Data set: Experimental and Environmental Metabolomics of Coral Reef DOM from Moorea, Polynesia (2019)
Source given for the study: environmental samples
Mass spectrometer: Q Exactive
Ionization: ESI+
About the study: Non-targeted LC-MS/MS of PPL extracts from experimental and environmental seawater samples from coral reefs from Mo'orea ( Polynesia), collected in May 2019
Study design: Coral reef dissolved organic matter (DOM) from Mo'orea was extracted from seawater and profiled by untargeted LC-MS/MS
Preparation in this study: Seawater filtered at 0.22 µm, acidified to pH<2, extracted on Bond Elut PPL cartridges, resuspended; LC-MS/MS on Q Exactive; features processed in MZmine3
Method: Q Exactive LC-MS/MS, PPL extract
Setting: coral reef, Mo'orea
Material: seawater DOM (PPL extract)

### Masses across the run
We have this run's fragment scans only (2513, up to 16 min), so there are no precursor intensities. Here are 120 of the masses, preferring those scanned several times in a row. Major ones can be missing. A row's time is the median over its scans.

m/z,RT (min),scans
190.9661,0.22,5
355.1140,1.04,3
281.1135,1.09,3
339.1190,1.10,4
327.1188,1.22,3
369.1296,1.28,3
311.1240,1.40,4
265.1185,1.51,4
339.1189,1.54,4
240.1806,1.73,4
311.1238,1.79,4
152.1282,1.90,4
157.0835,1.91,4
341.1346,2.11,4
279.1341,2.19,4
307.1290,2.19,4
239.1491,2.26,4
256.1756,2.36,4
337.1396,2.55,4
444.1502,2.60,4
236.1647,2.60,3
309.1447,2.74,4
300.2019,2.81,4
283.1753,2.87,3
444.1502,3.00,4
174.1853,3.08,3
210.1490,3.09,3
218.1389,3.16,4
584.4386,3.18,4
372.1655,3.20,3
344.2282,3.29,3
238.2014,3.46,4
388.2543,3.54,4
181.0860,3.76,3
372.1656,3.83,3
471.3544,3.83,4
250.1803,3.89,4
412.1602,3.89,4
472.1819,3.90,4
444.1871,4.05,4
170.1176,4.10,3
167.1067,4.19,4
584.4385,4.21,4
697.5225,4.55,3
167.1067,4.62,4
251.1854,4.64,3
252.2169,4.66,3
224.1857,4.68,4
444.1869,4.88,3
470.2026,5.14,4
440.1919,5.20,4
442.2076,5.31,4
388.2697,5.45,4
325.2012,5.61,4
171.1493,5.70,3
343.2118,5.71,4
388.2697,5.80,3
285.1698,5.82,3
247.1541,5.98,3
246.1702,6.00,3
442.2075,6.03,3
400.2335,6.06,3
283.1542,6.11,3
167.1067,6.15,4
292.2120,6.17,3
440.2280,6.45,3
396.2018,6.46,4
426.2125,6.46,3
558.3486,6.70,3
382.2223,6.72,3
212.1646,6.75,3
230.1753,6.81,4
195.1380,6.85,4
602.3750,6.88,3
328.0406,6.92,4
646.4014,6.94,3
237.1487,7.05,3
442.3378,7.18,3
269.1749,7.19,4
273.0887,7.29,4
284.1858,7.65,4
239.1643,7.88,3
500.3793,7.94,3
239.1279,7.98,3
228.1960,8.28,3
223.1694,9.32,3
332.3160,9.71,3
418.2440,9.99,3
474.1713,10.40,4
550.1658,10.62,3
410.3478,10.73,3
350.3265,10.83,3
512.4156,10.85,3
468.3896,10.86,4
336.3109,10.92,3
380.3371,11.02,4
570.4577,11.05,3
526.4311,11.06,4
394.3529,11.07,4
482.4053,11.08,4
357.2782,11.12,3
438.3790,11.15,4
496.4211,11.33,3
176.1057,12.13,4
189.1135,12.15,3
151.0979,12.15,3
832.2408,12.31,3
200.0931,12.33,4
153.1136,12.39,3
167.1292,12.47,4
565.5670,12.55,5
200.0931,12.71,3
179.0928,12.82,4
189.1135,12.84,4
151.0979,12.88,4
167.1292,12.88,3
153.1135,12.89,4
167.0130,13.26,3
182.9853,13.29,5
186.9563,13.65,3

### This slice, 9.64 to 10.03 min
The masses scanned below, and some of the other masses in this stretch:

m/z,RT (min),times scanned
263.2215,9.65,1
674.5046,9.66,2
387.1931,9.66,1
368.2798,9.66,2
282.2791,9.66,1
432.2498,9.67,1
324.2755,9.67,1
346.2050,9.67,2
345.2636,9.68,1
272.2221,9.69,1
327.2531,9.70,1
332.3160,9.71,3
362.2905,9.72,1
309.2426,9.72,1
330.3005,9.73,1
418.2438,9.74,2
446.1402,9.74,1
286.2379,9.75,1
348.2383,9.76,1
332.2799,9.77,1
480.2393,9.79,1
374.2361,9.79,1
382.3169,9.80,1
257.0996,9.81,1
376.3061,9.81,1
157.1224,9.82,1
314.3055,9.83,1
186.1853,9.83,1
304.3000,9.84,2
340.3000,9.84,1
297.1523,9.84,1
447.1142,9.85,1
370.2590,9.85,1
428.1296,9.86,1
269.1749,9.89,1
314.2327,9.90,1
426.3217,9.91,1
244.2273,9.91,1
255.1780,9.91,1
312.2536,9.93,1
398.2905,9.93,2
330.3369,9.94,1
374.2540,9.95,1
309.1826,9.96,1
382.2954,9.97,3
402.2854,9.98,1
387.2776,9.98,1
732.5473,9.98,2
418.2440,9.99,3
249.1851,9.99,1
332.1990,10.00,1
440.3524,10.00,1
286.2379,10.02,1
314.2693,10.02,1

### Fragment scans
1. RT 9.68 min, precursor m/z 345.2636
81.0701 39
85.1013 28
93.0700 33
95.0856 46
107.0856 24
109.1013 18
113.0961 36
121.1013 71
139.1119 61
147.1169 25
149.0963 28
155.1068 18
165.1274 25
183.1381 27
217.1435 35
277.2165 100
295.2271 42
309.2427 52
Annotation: A weak lead: FA 18:1;O3 methyl ester, C19H36O5, [M+H]+.
Peak assignments: m/z 309.2427 C19H33O3+; m/z 295.2271 C18H31O3+; m/z 277.2165 C18H29O2+; m/z 217.1435 C11H21O4+; m/z 183.1381 C11H19O2+; m/z 165.1274 C11H17O+; m/z 155.1068 C9H15O2+; m/z 149.0963 C10H13O+; m/z 147.1169 C11H15+; m/z 139.1119 C9H15O+; m/z 121.1013 C9H13+; m/z 113.0961 C7H13O+; m/z 109.1013 C8H13+; m/z 107.0856 C8H11+; m/z 95.0856 C7H11+; m/z 93.0700 C7H9+; m/z 85.1013 C6H13+; m/z 81.0701 C6H9+

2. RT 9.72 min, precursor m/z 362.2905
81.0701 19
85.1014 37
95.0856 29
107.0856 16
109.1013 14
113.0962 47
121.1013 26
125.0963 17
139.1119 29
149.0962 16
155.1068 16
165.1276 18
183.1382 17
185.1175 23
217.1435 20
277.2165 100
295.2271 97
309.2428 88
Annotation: Elutes with scan 1, and the two masses fit one molecule, C19H36O5, as [M+H]+ there and [M+NH4]+ here. A weak lead: FA 18:1;O3 methyl ester, C19H36O5, [M+NH4]+.
Peak assignments: m/z 309.2428 C19H33O3+; m/z 295.2271 C18H31O3+; m/z 277.2165 C18H29O2+; m/z 217.1435 C11H21O4+; m/z 185.1175 C10H17O3+; m/z 183.1382 C11H19O2+; m/z 165.1276 C11H17O+; m/z 155.1068 C9H15O2+; m/z 149.0962 C10H13O+; m/z 139.1119 C9H15O+; m/z 125.0963 C8H13O+; m/z 121.1013 C9H13+; m/z 113.0962 C7H13O+; m/z 109.1013 C8H13+; m/z 107.0856 C8H11+; m/z 95.0856 C7H11+; m/z 85.1014 C6H13+; m/z 81.0701 C6H9+

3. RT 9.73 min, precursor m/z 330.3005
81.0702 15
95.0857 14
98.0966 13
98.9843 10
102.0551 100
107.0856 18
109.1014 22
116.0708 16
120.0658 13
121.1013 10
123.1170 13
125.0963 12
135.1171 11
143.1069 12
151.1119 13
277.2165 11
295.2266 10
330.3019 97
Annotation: [M+H]+ of C19H39NO3; probably CCCCCCCCCCCCCCCNC(C(=O)O)C(C)O or a near isomer. A better scan would help confirm this.
Peak assignments: m/z 330.3019 C19H40NO3+ (precursor); m/z 151.1119 C10H15O+; m/z 143.1069 C8H15O2+; m/z 135.1171 C10H15+; m/z 125.0963 C8H13O+; m/z 123.1170 C9H15+; m/z 121.1013 C9H13+; m/z 120.0658 C4H10NO3+; m/z 116.0708 C5H10NO2+; m/z 109.1014 C8H13+; m/z 107.0856 C8H11+; m/z 102.0551 C4H8NO2+; m/z 98.0966 C6H12N+; m/z 95.0857 C7H11+; m/z 81.0702 C6H9+
Ranked candidates for C19H39NO3 [M+H]+: 0.35 CCCCCCCCCCCCCCCNC(C(=O)O)C(C)O; 0.65 not listed

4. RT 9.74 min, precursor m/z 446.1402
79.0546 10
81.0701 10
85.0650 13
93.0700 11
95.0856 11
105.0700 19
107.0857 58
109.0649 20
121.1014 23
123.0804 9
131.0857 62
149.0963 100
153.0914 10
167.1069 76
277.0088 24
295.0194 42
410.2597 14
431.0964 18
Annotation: Low-mass fragments fit 167.1069 C10H15O2+, 153.0914 C9H13O2+, 149.0963 C10H13O+, 131.0857 C10H11+, 123.0804 C8H11O+, 121.1014 C9H13+, 109.0649 C7H9O+, 107.0857 C8H11+, 105.0700 C8H9+, 95.0856 C7H11+, 93.0700 C7H9+, 85.0650 C5H9O+, 81.0701 C6H9+, 79.0546 C6H7+.

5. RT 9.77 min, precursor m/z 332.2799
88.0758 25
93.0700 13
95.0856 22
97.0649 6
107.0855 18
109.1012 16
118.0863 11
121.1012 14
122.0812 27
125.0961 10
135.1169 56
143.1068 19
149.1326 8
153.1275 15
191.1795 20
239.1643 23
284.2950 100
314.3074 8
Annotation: Tentative composition C18H38NO4+.
Peak assignments: m/z 153.1275 C10H17O+; m/z 149.1326 C11H17+; m/z 143.1068 C8H15O2+; m/z 135.1169 C10H15+; m/z 125.0961 C8H13O+; m/z 121.1012 C9H13+; m/z 109.1012 C8H13+; m/z 107.0855 C8H11+; m/z 97.0649 C6H9O+; m/z 95.0856 C7H11+; m/z 93.0700 C7H9+

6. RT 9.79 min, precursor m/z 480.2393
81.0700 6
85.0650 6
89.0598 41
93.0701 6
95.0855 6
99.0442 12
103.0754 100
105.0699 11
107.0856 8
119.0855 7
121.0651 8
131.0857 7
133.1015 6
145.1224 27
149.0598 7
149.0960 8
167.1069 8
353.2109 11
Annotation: Low-mass fragments fit 167.1069 C10H15O2+, 149.0960 C10H13O+, 145.1224 C8H17O2+, 133.1015 C10H13+, 131.0857 C10H11+, 121.0651 C8H9O+, 119.0855 C9H11+, 107.0856 C8H11+, 105.0699 C8H9+, 103.0754 C5H11O2+, 99.0442 C5H7O2+, 95.0855 C7H11+, 93.0701 C7H9+, 89.0598 C4H9O2+, 85.0650 C5H9O+, 81.0700 C6H9+. Ranked ion formulas (unconfirmed): C28H34NO6+ 0.10.

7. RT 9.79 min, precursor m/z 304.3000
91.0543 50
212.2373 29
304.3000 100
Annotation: [M]+ of C21H38N: Benzododecinium, CCCCCCCCCCCC[N+](C)(C)Cc1ccccc1, or an isomer much like it. Class: Benzene and substituted derivatives.
Peak assignments: m/z 304.3000 C21H38N+ (precursor); m/z 212.2373 C14H30N+; m/z 91.0543 C7H7+

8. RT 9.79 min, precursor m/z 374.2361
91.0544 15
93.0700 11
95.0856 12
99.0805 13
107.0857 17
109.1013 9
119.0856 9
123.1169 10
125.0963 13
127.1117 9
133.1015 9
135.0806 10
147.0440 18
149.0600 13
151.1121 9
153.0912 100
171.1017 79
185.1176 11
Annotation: Tentative composition C19H36NO4S+.
Peak assignments: m/z 185.1176 C10H17O3+; m/z 171.1017 C9H15O3+; m/z 153.0912 C9H13O2+; m/z 151.1121 C10H15O+; m/z 149.0600 C9H9O2+; m/z 147.0440 C9H7O2+; m/z 135.0806 C9H11O+; m/z 133.1015 C10H13+; m/z 127.1117 C8H15O+; m/z 125.0963 C8H13O+; m/z 123.1169 C9H15+; m/z 119.0856 C9H11+; m/z 109.1013 C8H13+; m/z 107.0857 C8H11+; m/z 99.0805 C6H11O+; m/z 95.0856 C7H11+; m/z 93.0700 C7H9+; m/z 91.0544 C7H7+

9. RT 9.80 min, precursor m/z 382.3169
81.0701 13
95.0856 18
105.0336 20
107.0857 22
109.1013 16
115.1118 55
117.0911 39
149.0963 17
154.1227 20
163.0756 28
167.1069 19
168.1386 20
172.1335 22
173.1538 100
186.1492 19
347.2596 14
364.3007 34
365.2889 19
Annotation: Low-mass fragments fit 173.1538 C10H21O2+, 172.1335 C9H18NO2+, 168.1386 C10H18NO+, 167.1069 C10H15O2+, 154.1227 C9H16NO+, 149.0963 C10H13O+, 117.0911 C6H13O2+, 115.1118 C7H15O+, 109.1013 C8H13+, 107.0857 C8H11+, 95.0856 C7H11+, 81.0701 C6H9+.

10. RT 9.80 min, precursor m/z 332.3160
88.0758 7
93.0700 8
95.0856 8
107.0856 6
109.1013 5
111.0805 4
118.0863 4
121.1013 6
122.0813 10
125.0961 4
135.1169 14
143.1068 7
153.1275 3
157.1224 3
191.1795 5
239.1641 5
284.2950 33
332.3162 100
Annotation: Tentative composition C19H42NO3+. A better scan would help confirm this.
Peak assignments: m/z 332.3162 C19H42NO3+ (precursor); m/z 284.2950 C18H38NO+; m/z 157.1224 C9H17O2+; m/z 153.1275 C10H17O+; m/z 143.1068 C8H15O2+; m/z 135.1169 C10H15+; m/z 125.0961 C8H13O+; m/z 122.0813 C4H12NO3+; m/z 121.1013 C9H13+; m/z 118.0863 C5H12NO2+; m/z 111.0805 C7H11O+; m/z 109.1013 C8H13+; m/z 107.0856 C8H11+; m/z 95.0856 C7H11+; m/z 93.0700 C7H9+; m/z 88.0758 C4H10NO+

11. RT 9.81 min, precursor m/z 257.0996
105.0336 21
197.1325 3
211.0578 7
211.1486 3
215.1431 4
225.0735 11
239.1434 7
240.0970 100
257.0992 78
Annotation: C16H17OS+; most likely C16H16OS as [M+H]+. No structure assigned.
Peak assignments: m/z 257.0992 C16H17OS+ (precursor); m/z 240.0970 C16H16S+•; m/z 225.0735 C15H13S+; m/z 211.0578 C14H11S+; m/z 105.0336 C7H5O+
Ranked candidates for C16H16OS [M+H]+: 0.04 3-ethyl-8-methyl-6H-benzo[c]thiochromene 5-oxide, CCc1ccc2c(c1)S(=O)Cc1cc(C)ccc1-2; 0.03 2,9,9-trimethylthioxanthene 10-oxide, Cc1ccc2c(c1)C(C)(C)c1ccccc1S2=O; 0.03 CCc1ccc2c(c1)S(=O)c1cc(CC)ccc1-2 (in silico); 0.90 not listed

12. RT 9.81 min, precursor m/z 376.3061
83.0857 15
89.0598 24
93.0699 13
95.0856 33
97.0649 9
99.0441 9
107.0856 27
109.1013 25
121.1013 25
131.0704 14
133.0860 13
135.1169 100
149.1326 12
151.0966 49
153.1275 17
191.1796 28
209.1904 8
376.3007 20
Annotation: C20H42NO5+; most likely C20H38O5 as [M+NH4]+. No structure assigned.
Peak assignments: m/z 191.1796 C14H23+; m/z 153.1275 C10H17O+; m/z 151.0966 C6H15O4+; m/z 149.1326 C11H17+; m/z 135.1169 C10H15+; m/z 131.0704 C6H11O3+; m/z 121.1013 C9H13+; m/z 109.1013 C8H13+; m/z 107.0856 C8H11+; m/z 99.0441 C5H7O2+; m/z 97.0649 C6H9O+; m/z 95.0856 C7H11+; m/z 93.0699 C7H9+; m/z 83.0857 C6H11+

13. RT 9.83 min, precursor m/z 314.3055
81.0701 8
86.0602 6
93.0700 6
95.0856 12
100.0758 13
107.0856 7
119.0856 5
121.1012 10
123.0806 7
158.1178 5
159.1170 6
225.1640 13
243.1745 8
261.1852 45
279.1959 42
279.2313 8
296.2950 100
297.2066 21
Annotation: C19H40NO2+; most likely C19H39NO2 as [M+H]+. No structure assigned.
Peak assignments: m/z 296.2950 C19H38NO+; m/z 158.1178 C8H16NO2+; m/z 123.0806 C8H11O+; m/z 121.1012 C9H13+; m/z 119.0856 C9H11+; m/z 107.0856 C8H11+; m/z 100.0758 C5H10NO+; m/z 95.0856 C7H11+; m/z 93.0700 C7H9+; m/z 86.0602 C4H8NO+; m/z 81.0701 C6H9+

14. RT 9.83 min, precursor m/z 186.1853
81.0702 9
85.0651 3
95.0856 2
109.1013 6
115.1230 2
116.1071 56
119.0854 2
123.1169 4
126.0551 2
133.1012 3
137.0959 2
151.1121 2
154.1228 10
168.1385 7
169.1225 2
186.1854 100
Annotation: Tentatively N-pentylhexanamide, CCCCCNC(=O)CCCCC or a related isomer (C11H23NO, [M+H]+).
Peak assignments: m/z 186.1854 C11H24NO+ (precursor); m/z 123.1169 C9H15+; m/z 116.1071 C6H14NO+; m/z 109.1013 C8H13+; m/z 95.0856 C7H11+; m/z 85.0651 C5H9O+; m/z 81.0702 C6H9+

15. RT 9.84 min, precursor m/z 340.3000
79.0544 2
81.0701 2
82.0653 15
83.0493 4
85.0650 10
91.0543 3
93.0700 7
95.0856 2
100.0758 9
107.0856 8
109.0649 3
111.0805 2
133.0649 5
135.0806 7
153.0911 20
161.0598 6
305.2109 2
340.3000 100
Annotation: Low-mass fragments fit 135.0806 C9H11O+, 111.0805 C7H11O+, 109.0649 C7H9O+, 107.0856 C8H11+, 100.0758 C5H10NO+, 95.0856 C7H11+, 93.0700 C7H9+, 91.0543 C7H7+, 85.0650 C5H9O+, 83.0493 C5H7O+, 82.0653 C5H8N+, 81.0701 C6H9+, 79.0544 C6H7+.

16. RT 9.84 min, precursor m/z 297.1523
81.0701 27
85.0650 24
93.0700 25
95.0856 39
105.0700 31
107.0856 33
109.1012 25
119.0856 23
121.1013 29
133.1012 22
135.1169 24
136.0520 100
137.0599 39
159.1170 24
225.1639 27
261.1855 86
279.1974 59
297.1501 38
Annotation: Low-mass fragments fit 159.1170 C12H15+, 137.0599 C8H9O2+, 135.1169 C10H15+, 133.1012 C10H13+, 121.1013 C9H13+, 119.0856 C9H11+, 109.1012 C8H13+, 107.0856 C8H11+, 105.0700 C8H9+, 95.0856 C7H11+, 93.0700 C7H9+, 85.0650 C5H9O+, 81.0701 C6H9+.

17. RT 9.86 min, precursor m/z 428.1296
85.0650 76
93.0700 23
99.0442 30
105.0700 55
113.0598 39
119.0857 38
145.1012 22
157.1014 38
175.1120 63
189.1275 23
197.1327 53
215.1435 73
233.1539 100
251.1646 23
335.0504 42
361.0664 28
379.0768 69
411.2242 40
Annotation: Low-mass fragments fit 157.1014 C12H13+, 145.1012 C11H13+, 119.0857 C9H11+, 113.0598 C6H9O2+, 105.0700 C8H9+, 99.0442 C5H7O2+, 93.0700 C7H9+, 85.0650 C5H9O+. Ranked ion formulas (unconfirmed): C17H22N3O10+ 0.20.

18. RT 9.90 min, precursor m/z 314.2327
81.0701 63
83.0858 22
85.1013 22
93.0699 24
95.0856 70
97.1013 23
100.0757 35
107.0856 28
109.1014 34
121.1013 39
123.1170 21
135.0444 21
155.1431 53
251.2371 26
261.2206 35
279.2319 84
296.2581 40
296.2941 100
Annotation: The ion is C17H32NO4+.
Peak assignments: m/z 155.1431 C10H19O+; m/z 135.0444 C8H7O2+; m/z 123.1170 C9H15+; m/z 121.1013 C9H13+; m/z 109.1014 C8H13+; m/z 107.0856 C8H11+; m/z 97.1013 C7H13+; m/z 95.0856 C7H11+; m/z 93.0699 C7H9+; m/z 85.1013 C6H13+; m/z 83.0858 C6H11+; m/z 81.0701 C6H9+

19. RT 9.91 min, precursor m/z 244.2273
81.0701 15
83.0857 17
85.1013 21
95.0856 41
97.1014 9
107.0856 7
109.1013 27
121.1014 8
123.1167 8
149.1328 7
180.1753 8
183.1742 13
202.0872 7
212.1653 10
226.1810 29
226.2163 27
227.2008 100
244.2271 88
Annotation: Tentatively N-(3-hydroxypropyl)undecanamide, CCCCCCCCCCC(=O)NCCCO or a related isomer (C14H29NO2, [M+H]+).
Peak assignments: m/z 244.2271 C14H30NO2+ (precursor); m/z 227.2008 C14H27O2+; m/z 226.2163 C14H28NO+; m/z 183.1742 C12H23O+; m/z 180.1753 C12H22N+; m/z 149.1328 C11H17+; m/z 123.1167 C9H15+; m/z 121.1014 C9H13+; m/z 109.1013 C8H13+; m/z 107.0856 C8H11+; m/z 97.1014 C7H13+; m/z 95.0856 C7H11+; m/z 85.1013 C6H13+; m/z 83.0857 C6H11+; m/z 81.0701 C6H9+

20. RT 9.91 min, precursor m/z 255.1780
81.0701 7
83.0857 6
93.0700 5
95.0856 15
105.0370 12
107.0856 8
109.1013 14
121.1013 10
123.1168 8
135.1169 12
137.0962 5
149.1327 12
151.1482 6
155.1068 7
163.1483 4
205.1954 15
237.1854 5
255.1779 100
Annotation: Tentative composition C15H27OS+.
Peak assignments: m/z 255.1779 C15H27OS+ (precursor); m/z 205.1954 C15H25+; m/z 163.1483 C12H19+; m/z 151.1482 C11H19+; m/z 149.1327 C11H17+; m/z 137.0962 C9H13O+; m/z 135.1169 C10H15+; m/z 123.1168 C9H15+; m/z 121.1013 C9H13+; m/z 109.1013 C8H13+; m/z 107.0856 C8H11+; m/z 105.0370 C4H9OS+; m/z 95.0856 C7H11+; m/z 93.0700 C7H9+; m/z 83.0857 C6H11+; m/z 81.0701 C6H9+

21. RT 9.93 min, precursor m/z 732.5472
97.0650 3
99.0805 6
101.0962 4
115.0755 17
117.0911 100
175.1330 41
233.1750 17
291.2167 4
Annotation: Likely PPG (12), CC(O)COC(C)COC(C)COC(C)COC(C)COC(C)COC(C)COC(C)COC(C)COC(C)COC(C)COC(C)CO (C36H74O13, [M+NH4]+).
Peak assignments: m/z 291.2167 C15H31O5+; m/z 233.1750 C12H25O4+; m/z 175.1330 C9H19O3+; m/z 117.0911 C6H13O2+; m/z 115.0755 C6H11O2+; m/z 101.0962 C6H13O+; m/z 99.0805 C6H11O+
Ranked candidates for C36H74O13 [M+NH4]+: 0.89 PPG (12), CC(O)COC(C)COC(C)COC(C)COC(C)COC(C)COC(C)COC(C)COC(C)COC(C)COC(C)COC(C)CO; 0.11 not listed

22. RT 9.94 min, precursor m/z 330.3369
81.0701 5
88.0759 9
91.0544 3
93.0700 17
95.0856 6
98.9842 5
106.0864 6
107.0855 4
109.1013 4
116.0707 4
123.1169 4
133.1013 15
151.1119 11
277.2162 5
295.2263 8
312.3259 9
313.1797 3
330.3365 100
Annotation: The ion is C20H44NO2+.
Peak assignments: m/z 330.3365 C20H44NO2+ (precursor); m/z 312.3259 C20H42NO+; m/z 123.1169 C9H15+; m/z 109.1013 C8H13+; m/z 107.0855 C8H11+; m/z 95.0856 C7H11+; m/z 93.0700 C7H9+; m/z 81.0701 C6H9+

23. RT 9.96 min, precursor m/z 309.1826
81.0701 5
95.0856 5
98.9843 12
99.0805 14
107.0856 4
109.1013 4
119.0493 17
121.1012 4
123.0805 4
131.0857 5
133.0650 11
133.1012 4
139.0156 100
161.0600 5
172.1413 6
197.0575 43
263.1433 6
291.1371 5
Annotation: Tentative composition C14H30O5P+.
Peak assignments: m/z 197.0575 C6H14O5P+; m/z 139.0156 C3H8O4P+; m/z 133.0650 C9H9O+; m/z 131.0857 C10H11+; m/z 123.0805 C8H11O+; m/z 121.1012 C9H13+; m/z 119.0493 C8H7O+; m/z 109.1013 C8H13+; m/z 107.0856 C8H11+; m/z 99.0805 C6H11O+; m/z 98.9843 H4O4P+; m/z 95.0856 C7H11+; m/z 81.0701 C6H9+

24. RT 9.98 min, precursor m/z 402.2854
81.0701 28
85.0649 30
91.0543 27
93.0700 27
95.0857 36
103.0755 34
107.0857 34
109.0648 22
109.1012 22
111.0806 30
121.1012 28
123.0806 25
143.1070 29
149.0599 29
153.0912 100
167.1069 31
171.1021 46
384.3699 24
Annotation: C21H40NO6+; most likely C21H36O6 as [M+NH4]+. No structure assigned.
Peak assignments: m/z 171.1021 C9H15O3+; m/z 167.1069 C10H15O2+; m/z 153.0912 C9H13O2+; m/z 149.0599 C9H9O2+; m/z 143.1070 C8H15O2+; m/z 123.0806 C8H11O+; m/z 121.1012 C9H13+; m/z 111.0806 C7H11O+; m/z 109.1012 C8H13+; m/z 109.0648 C7H9O+; m/z 107.0857 C8H11+; m/z 103.0755 C5H11O2+; m/z 95.0857 C7H11+; m/z 93.0700 C7H9+; m/z 91.0543 C7H7+; m/z 85.0649 C5H9O+; m/z 81.0701 C6H9+

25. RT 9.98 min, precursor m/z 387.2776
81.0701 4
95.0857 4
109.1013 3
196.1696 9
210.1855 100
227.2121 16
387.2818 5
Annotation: Ranked ion formulas (unconfirmed): C21H40ClN2O2+ 0.13.

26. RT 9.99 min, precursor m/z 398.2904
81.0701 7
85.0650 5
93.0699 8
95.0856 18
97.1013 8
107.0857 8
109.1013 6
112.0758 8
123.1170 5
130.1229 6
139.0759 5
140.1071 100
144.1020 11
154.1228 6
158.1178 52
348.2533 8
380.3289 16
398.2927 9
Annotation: Tentative composition C22H40NO5+.
Peak assignments: m/z 398.2927 C22H40NO5+ (precursor); m/z 348.2533 C21H34NO3+; m/z 158.1178 C8H16NO2+; m/z 154.1228 C9H16NO+; m/z 144.1020 C7H14NO2+; m/z 140.1071 C8H14NO+; m/z 139.0759 C8H11O2+; m/z 130.1229 C7H16NO+; m/z 123.1170 C9H15+; m/z 112.0758 C6H10NO+; m/z 109.1013 C8H13+; m/z 107.0857 C8H11+; m/z 97.1013 C7H13+; m/z 95.0856 C7H11+; m/z 93.0699 C7H9+; m/z 85.0650 C5H9O+; m/z 81.0701 C6H9+

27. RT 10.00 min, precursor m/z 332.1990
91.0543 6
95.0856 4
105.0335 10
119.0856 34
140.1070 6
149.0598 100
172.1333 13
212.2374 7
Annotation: Tentative composition C18H31KNO2+. This ion alone may not settle the call.
Peak assignments: m/z 212.2374 C14H30N+; m/z 172.1333 C9H18NO2+; m/z 149.0598 C9H9O2+; m/z 140.1070 C8H14NO+; m/z 119.0856 C9H11+; m/z 105.0335 C7H5O+; m/z 91.0543 C7H7+

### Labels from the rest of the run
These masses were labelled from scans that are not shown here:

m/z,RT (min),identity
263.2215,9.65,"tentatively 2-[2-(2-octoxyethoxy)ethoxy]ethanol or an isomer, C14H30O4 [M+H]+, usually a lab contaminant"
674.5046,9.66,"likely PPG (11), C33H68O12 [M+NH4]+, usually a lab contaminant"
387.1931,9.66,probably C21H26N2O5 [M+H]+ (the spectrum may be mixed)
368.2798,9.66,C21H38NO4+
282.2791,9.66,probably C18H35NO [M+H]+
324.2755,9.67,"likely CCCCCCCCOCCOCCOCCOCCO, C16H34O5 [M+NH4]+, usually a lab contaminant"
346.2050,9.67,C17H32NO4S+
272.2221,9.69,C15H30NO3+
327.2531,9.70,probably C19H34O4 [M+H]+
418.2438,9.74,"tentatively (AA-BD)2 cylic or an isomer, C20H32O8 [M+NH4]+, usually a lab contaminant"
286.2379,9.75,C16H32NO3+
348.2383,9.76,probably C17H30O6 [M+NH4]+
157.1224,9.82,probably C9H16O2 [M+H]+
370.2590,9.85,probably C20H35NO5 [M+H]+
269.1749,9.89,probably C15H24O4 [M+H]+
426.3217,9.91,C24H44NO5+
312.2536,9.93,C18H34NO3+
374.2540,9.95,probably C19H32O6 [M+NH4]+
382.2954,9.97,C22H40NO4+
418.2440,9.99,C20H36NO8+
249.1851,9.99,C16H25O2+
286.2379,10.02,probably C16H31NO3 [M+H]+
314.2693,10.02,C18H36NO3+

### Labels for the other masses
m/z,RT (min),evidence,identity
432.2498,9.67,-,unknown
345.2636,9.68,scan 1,"tentatively FA 18:1;O3 methyl ester, C19H36O5 [M+H]+"
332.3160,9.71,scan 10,tentatively C19H42NO3+
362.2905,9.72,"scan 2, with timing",probably [M+NH4]+ of the molecule that gives 345.2636 (tentatively FA 18:1;O3 methyl ester)
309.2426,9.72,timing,probably [M+H-2H2O]+ of the molecule that gives 345.2636 (tentatively FA 18:1;O3 methyl ester)
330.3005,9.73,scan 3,"likely CCCCCCCCCCCCCCCNC(C(=O)O)C(C)O or an isomer, C19H39NO3 [M+H]+"
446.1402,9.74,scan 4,unknown
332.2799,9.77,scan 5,tentatively C18H38NO4+
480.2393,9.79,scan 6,unknown
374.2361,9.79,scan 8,tentatively C19H36NO4S+
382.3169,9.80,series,"probably an ethoxylated polymer, in a series 44.026 Da apart in neutral mass"
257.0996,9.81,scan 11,probably C16H16OS [M+H]+
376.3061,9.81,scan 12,probably C20H38O5 [M+NH4]+
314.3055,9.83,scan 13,probably C19H39NO2 [M+H]+
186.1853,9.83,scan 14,"tentatively N-pentylhexanamide or an isomer, C11H23NO [M+H]+"
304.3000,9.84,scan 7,"Benzododecinium or an isomer, C21H38N [M]+, usually a lab contaminant"
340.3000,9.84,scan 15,unknown
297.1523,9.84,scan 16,unknown
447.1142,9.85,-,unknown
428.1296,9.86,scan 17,unknown
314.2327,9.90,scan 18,C17H32NO4+
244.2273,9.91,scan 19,"tentatively N-(3-hydroxypropyl)undecanamide or an isomer, C14H29NO2 [M+H]+"
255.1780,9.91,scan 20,tentatively C15H27OS+
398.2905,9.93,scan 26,tentatively C22H40NO5+
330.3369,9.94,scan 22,C20H44NO2+
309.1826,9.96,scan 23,tentatively C14H30O5P+
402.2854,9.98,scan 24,probably C21H36O6 [M+NH4]+
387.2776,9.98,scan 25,unknown
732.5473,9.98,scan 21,"likely PPG (12), C36H74O13 [M+NH4]+, usually a lab contaminant"
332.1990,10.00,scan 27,tentatively C18H31KNO2+
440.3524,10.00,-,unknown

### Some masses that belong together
- At 9.68 min, 3 masses probably come from one molecule, tentatively FA 18:1;O3 methyl ester (C19H36O5): 345.2636 [M+H]+, 362.2905 [M+NH4]+ and 309.2426 [M+H-2H2O]+.